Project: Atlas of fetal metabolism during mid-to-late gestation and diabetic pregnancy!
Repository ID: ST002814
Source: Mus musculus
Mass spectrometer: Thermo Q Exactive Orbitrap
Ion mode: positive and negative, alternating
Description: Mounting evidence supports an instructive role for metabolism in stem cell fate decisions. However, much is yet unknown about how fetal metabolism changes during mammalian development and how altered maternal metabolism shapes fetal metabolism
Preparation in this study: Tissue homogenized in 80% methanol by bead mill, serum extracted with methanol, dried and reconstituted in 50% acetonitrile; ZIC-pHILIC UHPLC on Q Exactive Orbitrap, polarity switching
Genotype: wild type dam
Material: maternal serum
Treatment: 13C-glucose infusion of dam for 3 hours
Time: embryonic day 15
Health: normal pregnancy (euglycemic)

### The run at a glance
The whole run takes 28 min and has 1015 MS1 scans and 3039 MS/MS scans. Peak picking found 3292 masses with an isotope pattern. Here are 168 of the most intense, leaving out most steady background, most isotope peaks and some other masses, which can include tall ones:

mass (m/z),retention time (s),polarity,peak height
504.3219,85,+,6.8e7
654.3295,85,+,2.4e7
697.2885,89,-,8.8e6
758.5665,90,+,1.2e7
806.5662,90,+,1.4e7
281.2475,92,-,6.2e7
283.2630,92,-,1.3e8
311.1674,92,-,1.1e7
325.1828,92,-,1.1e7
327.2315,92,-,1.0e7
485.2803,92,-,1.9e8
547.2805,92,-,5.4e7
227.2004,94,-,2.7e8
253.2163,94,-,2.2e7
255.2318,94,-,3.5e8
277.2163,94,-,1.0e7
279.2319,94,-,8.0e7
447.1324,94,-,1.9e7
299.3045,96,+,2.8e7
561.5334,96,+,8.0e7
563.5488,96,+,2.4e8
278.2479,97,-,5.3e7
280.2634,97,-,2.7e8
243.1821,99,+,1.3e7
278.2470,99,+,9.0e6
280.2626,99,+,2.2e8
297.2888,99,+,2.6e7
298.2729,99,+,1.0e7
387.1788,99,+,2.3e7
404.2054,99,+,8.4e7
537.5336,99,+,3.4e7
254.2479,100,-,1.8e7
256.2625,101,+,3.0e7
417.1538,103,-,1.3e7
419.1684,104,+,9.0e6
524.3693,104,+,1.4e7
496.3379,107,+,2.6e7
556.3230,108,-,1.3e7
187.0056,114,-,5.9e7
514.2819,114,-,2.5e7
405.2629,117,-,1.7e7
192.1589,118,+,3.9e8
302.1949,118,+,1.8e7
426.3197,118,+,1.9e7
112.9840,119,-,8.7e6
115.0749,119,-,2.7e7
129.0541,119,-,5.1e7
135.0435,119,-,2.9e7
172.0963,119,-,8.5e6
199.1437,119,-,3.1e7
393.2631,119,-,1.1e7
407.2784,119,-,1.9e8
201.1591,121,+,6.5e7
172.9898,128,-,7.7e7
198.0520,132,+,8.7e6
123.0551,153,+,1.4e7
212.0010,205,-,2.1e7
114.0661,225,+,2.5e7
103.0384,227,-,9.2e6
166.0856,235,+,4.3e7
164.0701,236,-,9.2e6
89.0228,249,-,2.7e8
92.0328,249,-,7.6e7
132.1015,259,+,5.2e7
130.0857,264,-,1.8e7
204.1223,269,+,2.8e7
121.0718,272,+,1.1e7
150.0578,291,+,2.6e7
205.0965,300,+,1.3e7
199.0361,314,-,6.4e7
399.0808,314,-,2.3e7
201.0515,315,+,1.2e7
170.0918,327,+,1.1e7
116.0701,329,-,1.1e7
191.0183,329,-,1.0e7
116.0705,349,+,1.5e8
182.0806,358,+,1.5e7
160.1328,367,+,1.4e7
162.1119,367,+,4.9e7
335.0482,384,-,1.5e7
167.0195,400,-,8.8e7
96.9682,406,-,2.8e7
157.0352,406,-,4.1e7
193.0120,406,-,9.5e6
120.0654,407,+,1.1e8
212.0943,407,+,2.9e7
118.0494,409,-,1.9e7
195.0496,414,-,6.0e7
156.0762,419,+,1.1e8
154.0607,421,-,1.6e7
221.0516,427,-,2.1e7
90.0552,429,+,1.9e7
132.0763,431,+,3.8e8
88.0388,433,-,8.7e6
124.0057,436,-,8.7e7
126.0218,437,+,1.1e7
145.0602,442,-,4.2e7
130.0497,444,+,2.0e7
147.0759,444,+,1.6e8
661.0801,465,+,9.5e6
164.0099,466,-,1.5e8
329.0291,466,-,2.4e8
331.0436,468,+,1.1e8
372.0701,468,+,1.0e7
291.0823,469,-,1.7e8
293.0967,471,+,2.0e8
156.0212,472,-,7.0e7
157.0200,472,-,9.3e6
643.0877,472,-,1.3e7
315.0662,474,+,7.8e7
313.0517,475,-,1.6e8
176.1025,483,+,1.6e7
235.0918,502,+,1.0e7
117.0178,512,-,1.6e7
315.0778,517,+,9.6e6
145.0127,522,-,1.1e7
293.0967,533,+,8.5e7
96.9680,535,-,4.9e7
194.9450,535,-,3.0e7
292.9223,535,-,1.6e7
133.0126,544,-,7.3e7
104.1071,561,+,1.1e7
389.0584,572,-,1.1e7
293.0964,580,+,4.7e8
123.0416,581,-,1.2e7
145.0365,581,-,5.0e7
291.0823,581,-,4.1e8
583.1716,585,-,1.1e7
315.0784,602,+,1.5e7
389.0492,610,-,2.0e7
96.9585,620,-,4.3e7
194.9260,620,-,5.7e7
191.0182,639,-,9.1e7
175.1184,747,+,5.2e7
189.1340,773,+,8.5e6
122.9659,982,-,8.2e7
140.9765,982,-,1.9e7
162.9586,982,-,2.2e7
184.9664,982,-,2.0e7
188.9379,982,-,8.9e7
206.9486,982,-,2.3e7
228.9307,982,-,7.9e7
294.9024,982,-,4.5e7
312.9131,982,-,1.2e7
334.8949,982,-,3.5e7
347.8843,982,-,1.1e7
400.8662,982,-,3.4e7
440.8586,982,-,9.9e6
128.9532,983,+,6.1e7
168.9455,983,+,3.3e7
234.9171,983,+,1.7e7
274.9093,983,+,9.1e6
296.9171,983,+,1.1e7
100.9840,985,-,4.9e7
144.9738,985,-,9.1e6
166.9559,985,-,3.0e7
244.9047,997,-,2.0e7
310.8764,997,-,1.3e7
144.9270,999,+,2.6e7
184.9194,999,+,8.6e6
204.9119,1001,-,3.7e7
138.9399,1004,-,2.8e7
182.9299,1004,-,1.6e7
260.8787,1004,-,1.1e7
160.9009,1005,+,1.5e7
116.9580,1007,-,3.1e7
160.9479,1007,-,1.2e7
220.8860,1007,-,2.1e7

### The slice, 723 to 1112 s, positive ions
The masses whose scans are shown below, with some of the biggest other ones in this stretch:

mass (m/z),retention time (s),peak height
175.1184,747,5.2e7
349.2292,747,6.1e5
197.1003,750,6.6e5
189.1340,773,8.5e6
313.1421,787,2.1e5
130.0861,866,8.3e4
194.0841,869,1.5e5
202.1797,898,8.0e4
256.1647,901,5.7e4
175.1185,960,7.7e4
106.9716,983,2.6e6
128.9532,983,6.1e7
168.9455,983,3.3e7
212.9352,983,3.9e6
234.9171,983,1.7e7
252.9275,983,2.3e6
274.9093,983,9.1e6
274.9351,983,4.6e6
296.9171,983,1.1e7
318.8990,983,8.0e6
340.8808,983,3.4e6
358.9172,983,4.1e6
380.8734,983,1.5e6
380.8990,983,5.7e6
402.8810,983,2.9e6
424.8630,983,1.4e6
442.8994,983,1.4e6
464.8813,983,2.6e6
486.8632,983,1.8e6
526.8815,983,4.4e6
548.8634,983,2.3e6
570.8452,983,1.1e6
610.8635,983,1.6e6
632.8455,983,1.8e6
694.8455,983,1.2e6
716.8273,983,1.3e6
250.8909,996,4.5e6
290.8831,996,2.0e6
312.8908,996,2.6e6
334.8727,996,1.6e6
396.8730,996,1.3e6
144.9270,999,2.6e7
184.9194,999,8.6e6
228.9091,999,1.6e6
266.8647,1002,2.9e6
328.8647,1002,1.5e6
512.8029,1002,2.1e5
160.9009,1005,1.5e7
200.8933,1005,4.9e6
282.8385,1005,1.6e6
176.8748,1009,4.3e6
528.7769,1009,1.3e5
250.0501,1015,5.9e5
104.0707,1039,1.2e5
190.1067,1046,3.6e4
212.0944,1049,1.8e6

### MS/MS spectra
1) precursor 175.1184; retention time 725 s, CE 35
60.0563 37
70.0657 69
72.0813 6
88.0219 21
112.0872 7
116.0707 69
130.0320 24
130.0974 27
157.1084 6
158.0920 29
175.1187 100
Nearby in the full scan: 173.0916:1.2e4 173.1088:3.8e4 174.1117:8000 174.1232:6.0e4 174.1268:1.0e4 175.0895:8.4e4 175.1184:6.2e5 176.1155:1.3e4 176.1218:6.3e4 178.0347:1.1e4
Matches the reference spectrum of Arginine. Formula C6H14N4O2, ion [M+H]+, structure N=C(N)NCCCC(N)C(=O)O. Compound class: Organic acids and derivatives / Carboxylic acids and derivatives.
Peak formulas, by exact mass:
70.0657 = C4H8N+
72.0813 = C4H10N+
112.0872 = C5H10N3+ (CH5NO2 lost)
116.0707 = C5H10NO2+ from *CCCC(N)C(=O)O
130.0974 = C5H12N3O+ (CH3NO lost)
157.1084 = C6H13N4O+ (H2O lost)
158.0920 = C6H12N3O2+ (NH3 lost)
175.1187 = precursor

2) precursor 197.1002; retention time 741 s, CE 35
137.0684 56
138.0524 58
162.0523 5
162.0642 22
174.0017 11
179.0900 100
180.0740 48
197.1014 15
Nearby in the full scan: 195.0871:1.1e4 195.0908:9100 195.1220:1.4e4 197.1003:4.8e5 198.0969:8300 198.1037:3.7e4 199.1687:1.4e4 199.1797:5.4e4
This mass peaks at the same time as that of scan 1, and together they fit one molecule, C6H14N4O2, as [M+H]+ there and [M+Na]+ here. Level 2: Arginine | C6H14N4O2 | [M+Na]+ | N=C(N)NCCCC(N)C(=O)O A positional isomer or stereoisomer could give the same spectrum. Compound class: Carboxylic acids and derivatives.
Peak formulas, by exact mass:
137.0684 = C5H10N2NaO+ (CH4N2O lost)
138.0524 = C5H9NNaO2+ (CH5N3 lost)
179.0900 = C6H12N4NaO+ (H2O lost)
180.0740 = C6H11N3NaO2+ (NH3 lost)
197.1014 = precursor

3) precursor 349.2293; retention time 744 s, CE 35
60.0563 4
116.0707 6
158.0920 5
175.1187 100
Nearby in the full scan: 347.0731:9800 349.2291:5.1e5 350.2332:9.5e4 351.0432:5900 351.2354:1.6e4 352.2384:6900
This mass peaks at the same time as that of scan 1, and the two masses fit one molecule, C6H14N4O2, as [M+H]+ there and [2M+H]+ here. So this ion is probably C12H29N8O4+.
Peak formulas, by exact mass:
116.0707 = C5H10NO2+
158.0920 = C6H12N3O2+
175.1187 = C6H15N4O2+

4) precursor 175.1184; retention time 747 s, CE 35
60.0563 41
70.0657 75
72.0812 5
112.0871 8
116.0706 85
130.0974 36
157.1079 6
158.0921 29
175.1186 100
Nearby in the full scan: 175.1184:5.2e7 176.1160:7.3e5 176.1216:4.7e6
Putatively Arginine (C6H14N4O2, [M+H]+): N=C(N)NCCCC(N)C(=O)O.
Peak formulas, by exact mass:
70.0657 = C4H8N+
72.0812 = C4H10N+
112.0871 = C5H10N3+ (CH5NO2 lost)
116.0706 = C5H10NO2+ from *CCCC(N)C(=O)O
130.0974 = C5H12N3O+ (CH3NO lost)
157.1079 = C6H13N4O+ (H2O lost)
158.0921 = C6H12N3O2+ (NH3 lost)
175.1186 = precursor

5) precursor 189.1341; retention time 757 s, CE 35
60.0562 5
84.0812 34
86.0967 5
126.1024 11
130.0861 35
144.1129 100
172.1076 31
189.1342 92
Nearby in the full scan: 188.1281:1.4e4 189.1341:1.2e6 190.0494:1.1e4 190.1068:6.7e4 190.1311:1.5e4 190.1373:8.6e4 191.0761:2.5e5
Neutral formula C7H16N4O2 ([M+H]+); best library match Homoarginine, SMILES N=C(N)NCCCCC(N)C(=O)O.
Peak formulas, by exact mass:
84.0812 = C5H10N+
86.0967 = C5H12N+
126.1024 = C6H12N3+ (CH5NO2 lost)
130.0861 = C6H12NO2+ from *CCCCC(N)C(=O)O
144.1129 = C6H14N3O+ (CH3NO lost)
172.1076 = C7H14N3O2+ (NH3 lost)
189.1342 = precursor

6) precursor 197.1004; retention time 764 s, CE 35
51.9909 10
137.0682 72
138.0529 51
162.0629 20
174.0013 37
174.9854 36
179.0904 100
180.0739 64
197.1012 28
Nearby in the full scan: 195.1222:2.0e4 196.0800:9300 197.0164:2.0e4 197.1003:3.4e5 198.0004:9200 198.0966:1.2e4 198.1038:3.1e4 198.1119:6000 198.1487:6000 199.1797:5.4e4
This mass peaks at the same time as that of scan 1, and together they fit one molecule, C6H14N4O2, as [M+H]+ there and [M+Na]+ here. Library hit: Arginine; C6H14N4O2; [M+Na]+; N=C(N)NCCCC(N)C(=O)O. Belongs to Organic acids and derivatives > Carboxylic acids and derivatives.
Peak formulas, by exact mass:
137.0682 = C5H10N2NaO+ (CH4N2O lost)
138.0529 = C5H9NNaO2+ (CH5N3 lost)
179.0904 = C6H12N4NaO+ (H2O lost)
180.0739 = C6H11N3NaO2+ (NH3 lost)
197.1012 = precursor

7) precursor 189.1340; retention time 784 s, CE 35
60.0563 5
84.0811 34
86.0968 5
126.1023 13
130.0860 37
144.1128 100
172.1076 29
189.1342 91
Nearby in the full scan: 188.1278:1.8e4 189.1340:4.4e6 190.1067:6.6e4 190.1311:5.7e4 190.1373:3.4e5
Homoarginine, C7H16N4O2, [M+H]+, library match (level 2). SMILES N=C(N)NCCCCC(N)C(=O)O. Belongs to Organic acids and derivatives / Carboxylic acids and derivatives.
Peak formulas, by exact mass:
84.0811 = C5H10N+
86.0968 = C5H12N+
126.1023 = C6H12N3+ (CH5NO2 lost)
130.0860 = C6H12NO2+ from *CCCCC(N)C(=O)O
144.1128 = C6H14N3O+ (CH3NO lost)
172.1076 = C7H14N3O2+ (NH3 lost)
189.1342 = precursor

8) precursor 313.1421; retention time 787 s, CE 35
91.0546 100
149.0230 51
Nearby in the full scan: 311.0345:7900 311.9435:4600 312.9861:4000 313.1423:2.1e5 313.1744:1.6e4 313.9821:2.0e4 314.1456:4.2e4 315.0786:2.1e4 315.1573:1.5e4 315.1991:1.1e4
Ion formula C19H21O4+; adduct and structure open. (p = 1.00). Likely class: Benzene and substituted derivatives.
Peak formulas, by exact mass:
91.0546 = C7H7+
149.0230 = C8H5O3+

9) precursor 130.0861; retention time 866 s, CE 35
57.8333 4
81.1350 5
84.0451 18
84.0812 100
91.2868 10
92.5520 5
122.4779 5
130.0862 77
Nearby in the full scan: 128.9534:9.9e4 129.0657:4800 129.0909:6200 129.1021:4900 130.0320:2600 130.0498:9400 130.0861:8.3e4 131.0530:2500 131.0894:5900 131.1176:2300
Likely formula C6H11NO2 ([M+H]+, ion C6H12NO2+). (p = 0.91). Likely class: Carboxylic acids and derivatives.
Peak formulas, by exact mass:
84.0451 = C4H6NO+ (C2H6O lost)
84.0812 = C5H10N+ (CH2O2 lost)
130.0862 = precursor
Possible structures for C6H11NO2 [M+H]+ (probability):
7% Pipecolic acid, O=C(O)C1CCCCN1
3% cycloleucine, NC1(C(=O)O)CCCC1
90% other

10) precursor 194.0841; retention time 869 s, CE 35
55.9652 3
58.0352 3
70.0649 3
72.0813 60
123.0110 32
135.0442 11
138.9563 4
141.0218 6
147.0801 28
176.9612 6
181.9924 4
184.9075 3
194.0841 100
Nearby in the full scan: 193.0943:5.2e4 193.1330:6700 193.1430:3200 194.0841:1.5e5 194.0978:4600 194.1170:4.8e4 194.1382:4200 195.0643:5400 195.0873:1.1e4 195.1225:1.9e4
Ion formula C7H16NO3S+; adduct and structure open. This ion alone may not settle the call. (p = 0.97).
Peak formulas, by exact mass:
70.0649 = C4H8N+
72.0813 = C4H10N+
123.0110 = C3H7O3S+ (C4H9N lost)
194.0841 = precursor

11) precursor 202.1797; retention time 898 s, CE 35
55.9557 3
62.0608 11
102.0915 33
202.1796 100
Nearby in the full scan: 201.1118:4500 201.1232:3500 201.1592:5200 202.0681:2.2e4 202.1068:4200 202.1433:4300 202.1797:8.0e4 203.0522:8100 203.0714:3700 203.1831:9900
Ion formula C11H24NO2+; adduct and structure open. (p = 0.98).
Peak formulas, by exact mass:
62.0608 = C2H8NO+
102.0915 = C5H12NO+
202.1796 = precursor
Possible structures for C11H23NO2 [M+H]+ (probability):
46% 4-Hydroxy-1-(2-hydroxyethyl)-2,2,6,6-tetramethylpiperidine, CC1(C)CC(O)CC(C)(C)N1CCO
54% other

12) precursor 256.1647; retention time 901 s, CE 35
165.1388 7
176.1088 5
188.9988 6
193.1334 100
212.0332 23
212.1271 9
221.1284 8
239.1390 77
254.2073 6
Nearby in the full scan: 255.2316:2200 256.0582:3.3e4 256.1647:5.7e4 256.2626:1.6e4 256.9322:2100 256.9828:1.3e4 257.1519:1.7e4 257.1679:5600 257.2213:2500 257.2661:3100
Likely formula C12H18N2O3 ([M+NH4]+, ion C12H22N3O3+). (p = 0.94).
Peak formulas, by exact mass:
165.1388 = C10H17N2+ (C2H5NO3 lost)
193.1334 = C11H17N2O+ (CH5NO2 lost)
212.1271 = C11H18NO3+ (CH4N2 lost)
221.1284 = C12H17N2O2+ (H2O + NH3 lost)
239.1390 = C12H19N2O3+ (NH3 lost)

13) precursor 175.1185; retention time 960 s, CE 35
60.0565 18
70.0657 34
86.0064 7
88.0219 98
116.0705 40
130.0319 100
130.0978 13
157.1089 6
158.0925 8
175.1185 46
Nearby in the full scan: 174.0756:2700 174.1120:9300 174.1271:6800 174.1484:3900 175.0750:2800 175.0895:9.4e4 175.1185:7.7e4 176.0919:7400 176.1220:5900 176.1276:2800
[M+H]+ of C6H14N4O2, probably Arginine, NC(N)=NCCCC(N)C(=O)O. Much of the strong signal is not assigned to this ion. The spectrum may be mixed.

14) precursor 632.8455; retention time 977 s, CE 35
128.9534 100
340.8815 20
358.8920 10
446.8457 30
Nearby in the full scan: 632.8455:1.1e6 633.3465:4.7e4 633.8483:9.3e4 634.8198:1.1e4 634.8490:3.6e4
Likely inorganic or metal-containing ion. (p = 0.80)

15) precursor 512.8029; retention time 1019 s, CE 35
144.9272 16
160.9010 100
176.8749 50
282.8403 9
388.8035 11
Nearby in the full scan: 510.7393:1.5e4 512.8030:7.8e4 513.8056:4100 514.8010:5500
Likely inorganic or metal-containing ion. (p = 0.65)

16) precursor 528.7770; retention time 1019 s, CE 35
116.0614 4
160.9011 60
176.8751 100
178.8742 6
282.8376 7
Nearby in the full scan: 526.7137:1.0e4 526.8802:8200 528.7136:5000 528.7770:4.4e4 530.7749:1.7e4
Likely inorganic or metal-containing ion. (p = 0.65)

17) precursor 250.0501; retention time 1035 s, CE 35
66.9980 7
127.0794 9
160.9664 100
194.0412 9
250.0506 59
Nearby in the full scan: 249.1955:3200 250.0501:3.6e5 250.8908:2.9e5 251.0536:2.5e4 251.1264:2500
Ion formula C7H17KNO4S+; adduct and structure open. This ion alone may not settle the call. (p = 0.97).
Peak formulas, by exact mass:
160.9664 = C3H6KO3S+ (C4H11NO lost)
250.0506 = precursor

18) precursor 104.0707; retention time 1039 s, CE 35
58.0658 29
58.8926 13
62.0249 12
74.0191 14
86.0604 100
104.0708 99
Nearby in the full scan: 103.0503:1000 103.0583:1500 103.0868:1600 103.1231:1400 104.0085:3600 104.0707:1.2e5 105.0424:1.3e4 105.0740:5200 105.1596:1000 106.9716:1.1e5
Ion formula C4H10NO2+; adduct and structure open. (p = 0.90).
Peak formulas, by exact mass:
58.0658 = C3H8N+ (CH2O2 lost)
86.0604 = C4H8NO+ (H2O lost)
104.0708 = precursor

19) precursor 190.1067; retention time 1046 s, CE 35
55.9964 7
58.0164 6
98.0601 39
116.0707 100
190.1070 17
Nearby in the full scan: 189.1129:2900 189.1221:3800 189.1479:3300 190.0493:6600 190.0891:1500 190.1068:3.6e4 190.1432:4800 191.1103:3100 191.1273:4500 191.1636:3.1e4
Ion formula C8H16NO4+; adduct and structure open. (p = 0.99).
Peak formulas, by exact mass:
98.0601 = C5H8NO+ (C3H8O3 lost)
116.0707 = C5H10NO2+ (C3H6O2 lost)
190.1070 = precursor

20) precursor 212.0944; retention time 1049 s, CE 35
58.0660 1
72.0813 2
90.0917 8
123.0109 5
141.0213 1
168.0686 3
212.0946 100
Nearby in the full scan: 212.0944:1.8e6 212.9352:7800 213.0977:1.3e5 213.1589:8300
Ion formula C7H18NO4S+; adduct and structure open. (p = 1.00).
Peak formulas, by exact mass:
58.0660 = C3H8N+
72.0813 = C4H10N+
90.0917 = C4H12NO+
123.0109 = C3H7O3S+ (C4H11NO lost)
141.0213 = C3H9O4S+ (C4H9N lost)
168.0686 = C5H14NO3S+ (C2H4O lost)
212.0946 = precursor

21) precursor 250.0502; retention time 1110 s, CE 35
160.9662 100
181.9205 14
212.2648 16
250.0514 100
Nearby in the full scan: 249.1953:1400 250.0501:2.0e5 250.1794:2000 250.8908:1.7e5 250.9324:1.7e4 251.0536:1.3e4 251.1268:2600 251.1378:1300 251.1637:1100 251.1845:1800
Ion formula C7H17KNO4S+; adduct and structure open. This ion alone may not settle the call. (p = 0.97).
Peak formulas, by exact mass:
160.9662 = C3H6KO3S+ (C4H11NO lost)
250.0514 = precursor

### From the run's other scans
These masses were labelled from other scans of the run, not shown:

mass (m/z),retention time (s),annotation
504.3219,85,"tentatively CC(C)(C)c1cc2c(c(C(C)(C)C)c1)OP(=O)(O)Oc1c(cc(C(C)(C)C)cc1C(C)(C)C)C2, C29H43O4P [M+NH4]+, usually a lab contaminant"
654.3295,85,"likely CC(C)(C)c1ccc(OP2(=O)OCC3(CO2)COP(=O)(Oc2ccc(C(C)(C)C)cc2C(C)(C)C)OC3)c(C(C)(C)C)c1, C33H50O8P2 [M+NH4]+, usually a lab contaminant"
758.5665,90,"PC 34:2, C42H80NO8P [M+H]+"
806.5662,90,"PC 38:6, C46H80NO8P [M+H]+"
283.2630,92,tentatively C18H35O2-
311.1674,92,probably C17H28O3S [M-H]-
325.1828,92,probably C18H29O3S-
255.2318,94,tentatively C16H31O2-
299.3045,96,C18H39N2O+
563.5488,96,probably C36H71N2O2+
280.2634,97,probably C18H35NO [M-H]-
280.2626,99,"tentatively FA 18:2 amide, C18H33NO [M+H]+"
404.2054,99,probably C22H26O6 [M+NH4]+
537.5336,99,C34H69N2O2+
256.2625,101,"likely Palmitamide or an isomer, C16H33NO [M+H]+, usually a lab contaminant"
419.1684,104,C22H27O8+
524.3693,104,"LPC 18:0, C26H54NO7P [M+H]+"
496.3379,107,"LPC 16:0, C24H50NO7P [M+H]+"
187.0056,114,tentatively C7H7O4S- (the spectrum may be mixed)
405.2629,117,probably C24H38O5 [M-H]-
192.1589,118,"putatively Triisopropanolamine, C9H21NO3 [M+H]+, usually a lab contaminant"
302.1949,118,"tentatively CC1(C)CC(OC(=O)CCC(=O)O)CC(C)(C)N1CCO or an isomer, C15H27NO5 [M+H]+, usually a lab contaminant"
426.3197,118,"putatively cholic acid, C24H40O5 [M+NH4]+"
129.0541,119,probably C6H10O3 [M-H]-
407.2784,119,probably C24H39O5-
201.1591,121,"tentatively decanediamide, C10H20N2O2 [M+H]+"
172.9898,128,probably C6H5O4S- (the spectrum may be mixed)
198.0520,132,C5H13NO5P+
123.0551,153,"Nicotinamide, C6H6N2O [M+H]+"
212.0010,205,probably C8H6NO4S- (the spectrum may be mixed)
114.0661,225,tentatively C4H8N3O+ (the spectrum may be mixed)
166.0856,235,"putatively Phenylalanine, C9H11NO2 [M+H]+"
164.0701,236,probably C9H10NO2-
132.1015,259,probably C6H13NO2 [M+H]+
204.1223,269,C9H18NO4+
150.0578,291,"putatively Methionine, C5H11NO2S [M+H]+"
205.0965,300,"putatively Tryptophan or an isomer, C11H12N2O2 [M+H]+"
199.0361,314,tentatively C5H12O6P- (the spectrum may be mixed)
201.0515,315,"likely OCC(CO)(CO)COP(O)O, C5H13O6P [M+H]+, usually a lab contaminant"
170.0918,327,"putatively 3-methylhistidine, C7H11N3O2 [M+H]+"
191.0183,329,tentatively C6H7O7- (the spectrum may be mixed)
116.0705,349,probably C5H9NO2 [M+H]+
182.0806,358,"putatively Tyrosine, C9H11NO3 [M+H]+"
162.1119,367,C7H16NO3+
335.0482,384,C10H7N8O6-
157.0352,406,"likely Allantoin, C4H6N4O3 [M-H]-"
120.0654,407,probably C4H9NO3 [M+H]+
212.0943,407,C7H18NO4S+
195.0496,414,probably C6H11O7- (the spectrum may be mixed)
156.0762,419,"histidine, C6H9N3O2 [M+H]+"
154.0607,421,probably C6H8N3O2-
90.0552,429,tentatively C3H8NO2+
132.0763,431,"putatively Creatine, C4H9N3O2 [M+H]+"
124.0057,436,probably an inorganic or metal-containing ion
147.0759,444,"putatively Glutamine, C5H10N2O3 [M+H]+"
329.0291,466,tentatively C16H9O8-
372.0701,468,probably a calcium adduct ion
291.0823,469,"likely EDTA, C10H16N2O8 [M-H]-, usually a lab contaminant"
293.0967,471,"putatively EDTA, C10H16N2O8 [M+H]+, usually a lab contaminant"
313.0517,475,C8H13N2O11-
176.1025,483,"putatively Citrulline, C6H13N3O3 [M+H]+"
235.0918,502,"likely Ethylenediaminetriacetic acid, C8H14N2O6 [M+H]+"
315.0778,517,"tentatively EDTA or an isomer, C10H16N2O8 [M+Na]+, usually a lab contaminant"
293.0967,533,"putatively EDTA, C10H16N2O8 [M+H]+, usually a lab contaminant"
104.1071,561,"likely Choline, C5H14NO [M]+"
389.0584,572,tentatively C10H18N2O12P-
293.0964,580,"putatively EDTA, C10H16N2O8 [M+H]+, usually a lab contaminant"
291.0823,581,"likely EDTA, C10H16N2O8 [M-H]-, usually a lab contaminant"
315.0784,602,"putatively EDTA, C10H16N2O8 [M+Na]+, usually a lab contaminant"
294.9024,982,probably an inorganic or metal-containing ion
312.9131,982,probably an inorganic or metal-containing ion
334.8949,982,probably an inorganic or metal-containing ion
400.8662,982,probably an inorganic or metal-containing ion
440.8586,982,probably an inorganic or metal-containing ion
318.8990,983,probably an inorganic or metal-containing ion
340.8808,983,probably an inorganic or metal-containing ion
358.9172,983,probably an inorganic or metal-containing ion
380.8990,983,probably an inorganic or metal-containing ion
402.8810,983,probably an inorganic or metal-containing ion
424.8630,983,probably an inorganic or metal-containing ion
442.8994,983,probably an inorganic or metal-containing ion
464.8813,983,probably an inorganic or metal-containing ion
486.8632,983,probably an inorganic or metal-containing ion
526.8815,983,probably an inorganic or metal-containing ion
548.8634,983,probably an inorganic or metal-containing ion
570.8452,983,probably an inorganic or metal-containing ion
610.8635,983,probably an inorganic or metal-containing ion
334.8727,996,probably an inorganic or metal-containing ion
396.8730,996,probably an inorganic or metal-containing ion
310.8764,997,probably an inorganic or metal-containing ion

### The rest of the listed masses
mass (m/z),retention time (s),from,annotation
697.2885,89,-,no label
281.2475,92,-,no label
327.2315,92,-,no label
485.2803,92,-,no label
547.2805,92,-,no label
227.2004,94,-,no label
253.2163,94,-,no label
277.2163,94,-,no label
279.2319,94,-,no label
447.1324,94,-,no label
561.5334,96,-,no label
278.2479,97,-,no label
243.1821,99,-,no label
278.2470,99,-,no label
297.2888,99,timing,probably [M+NH4]+ of the molecule that gives 280.2626 (tentatively FA 18:2 amide)
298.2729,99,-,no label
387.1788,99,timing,probably [M+H]+ of the molecule that gives 404.2054 (C22H26O6)
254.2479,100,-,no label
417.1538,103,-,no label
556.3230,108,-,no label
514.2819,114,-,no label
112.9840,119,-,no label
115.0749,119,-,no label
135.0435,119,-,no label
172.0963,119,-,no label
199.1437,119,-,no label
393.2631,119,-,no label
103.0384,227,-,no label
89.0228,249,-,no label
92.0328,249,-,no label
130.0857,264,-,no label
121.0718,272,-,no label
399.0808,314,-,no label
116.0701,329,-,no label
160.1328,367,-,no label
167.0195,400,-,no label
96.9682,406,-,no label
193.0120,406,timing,probably [M+Cl]- of the molecule that gives 157.0352 (likely Allantoin)
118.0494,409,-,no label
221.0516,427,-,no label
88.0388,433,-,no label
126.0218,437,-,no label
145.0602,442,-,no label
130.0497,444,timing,probably [M+H-NH3]+ of the molecule that gives 147.0759 (putatively Glutamine)
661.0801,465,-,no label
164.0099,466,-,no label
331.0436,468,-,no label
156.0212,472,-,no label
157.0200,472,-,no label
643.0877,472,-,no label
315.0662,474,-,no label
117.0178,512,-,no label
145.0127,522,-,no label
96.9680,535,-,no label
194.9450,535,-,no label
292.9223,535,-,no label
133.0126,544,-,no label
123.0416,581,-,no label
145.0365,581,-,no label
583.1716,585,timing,"probably [2M-H]- of the molecule that gives 291.0823 (likely EDTA), usually a lab contaminant"
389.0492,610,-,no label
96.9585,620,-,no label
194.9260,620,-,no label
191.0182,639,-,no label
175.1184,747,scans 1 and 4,"putatively Arginine, C6H14N4O2 [M+H]+"
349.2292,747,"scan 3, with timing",probably [2M+H]+ of the molecule that gives 175.1184 (putatively Arginine)
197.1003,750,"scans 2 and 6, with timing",probably [M+Na]+ of the molecule that gives 175.1184 (putatively Arginine)
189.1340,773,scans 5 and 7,"putatively Homoarginine, C7H16N4O2 [M+H]+"
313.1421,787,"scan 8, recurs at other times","C19H21O4+ (perhaps background, or a peak's tail)"
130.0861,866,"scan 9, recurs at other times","probably C6H11NO2 [M+H]+ (perhaps background, or a peak's tail)"
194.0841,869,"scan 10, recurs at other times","probably C7H16NO3S+ (perhaps background, or a peak's tail)"
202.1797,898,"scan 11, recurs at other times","C11H24NO2+ (perhaps background, or a peak's tail)"
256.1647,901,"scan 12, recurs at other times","probably C12H18N2O3 [M+NH4]+ (perhaps background, or a peak's tail)"
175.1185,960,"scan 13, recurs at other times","likely Arginine, C6H14N4O2 [M+H]+ (the spectrum may be mixed) (perhaps background, or a peak's tail)"
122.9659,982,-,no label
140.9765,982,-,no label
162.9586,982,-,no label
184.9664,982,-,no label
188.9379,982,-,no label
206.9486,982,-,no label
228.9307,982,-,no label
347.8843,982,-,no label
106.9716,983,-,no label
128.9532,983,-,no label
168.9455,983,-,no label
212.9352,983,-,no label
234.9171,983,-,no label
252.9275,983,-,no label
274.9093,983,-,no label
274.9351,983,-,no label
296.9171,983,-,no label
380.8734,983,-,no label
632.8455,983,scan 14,probably an inorganic or metal-containing ion
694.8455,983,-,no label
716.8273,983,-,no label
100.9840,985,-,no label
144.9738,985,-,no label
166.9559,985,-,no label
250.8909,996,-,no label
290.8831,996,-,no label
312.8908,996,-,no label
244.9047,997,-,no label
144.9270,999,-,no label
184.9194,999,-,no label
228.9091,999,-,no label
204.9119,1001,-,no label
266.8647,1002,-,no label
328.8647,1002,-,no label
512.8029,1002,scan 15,probably an inorganic or metal-containing ion
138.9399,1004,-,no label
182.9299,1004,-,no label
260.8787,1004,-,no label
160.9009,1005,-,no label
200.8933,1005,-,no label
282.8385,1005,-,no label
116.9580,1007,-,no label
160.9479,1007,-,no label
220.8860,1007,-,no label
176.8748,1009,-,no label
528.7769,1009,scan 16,probably an inorganic or metal-containing ion
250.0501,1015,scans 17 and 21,probably C7H17KNO4S+
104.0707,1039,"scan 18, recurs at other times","C4H10NO2+ (perhaps background, or a peak's tail)"
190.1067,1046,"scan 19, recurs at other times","C8H16NO4+ (perhaps background, or a peak's tail)"
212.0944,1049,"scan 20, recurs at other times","C7H18NO4S+ (perhaps background, or a peak's tail)"

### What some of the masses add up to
- At 99 s, 2 masses probably come from one molecule, tentatively FA 18:2 amide (C18H33NO): 280.2626 [M+H]+ and 297.2888 [M+NH4]+.
- At 99 s, 2 masses probably come from one molecule, C22H26O6: 404.2054 [M+NH4]+ and 387.1788 [M+H]+.
- At 406 s, 2 masses probably come from one molecule, likely Allantoin (C4H6N4O3): 157.0352 [M-H]- and 193.0120 [M+Cl]-.
- At 444 s, 2 masses probably come from one molecule, putatively Glutamine (C5H10N2O3): 147.0759 [M+H]+ and 130.0497 [M+H-NH3]+.
- At 581 s, 2 masses probably come from one molecule, likely EDTA (C10H16N2O8), usually a lab contaminant: 291.0823 [M-H]- and 583.1716 [2M-H]-.
- At 747 s, 3 masses probably come from one molecule, putatively Arginine (C6H14N4O2): 175.1184 [M+H]+, 197.1003 [M+Na]+ and 349.2292 [2M+H]+.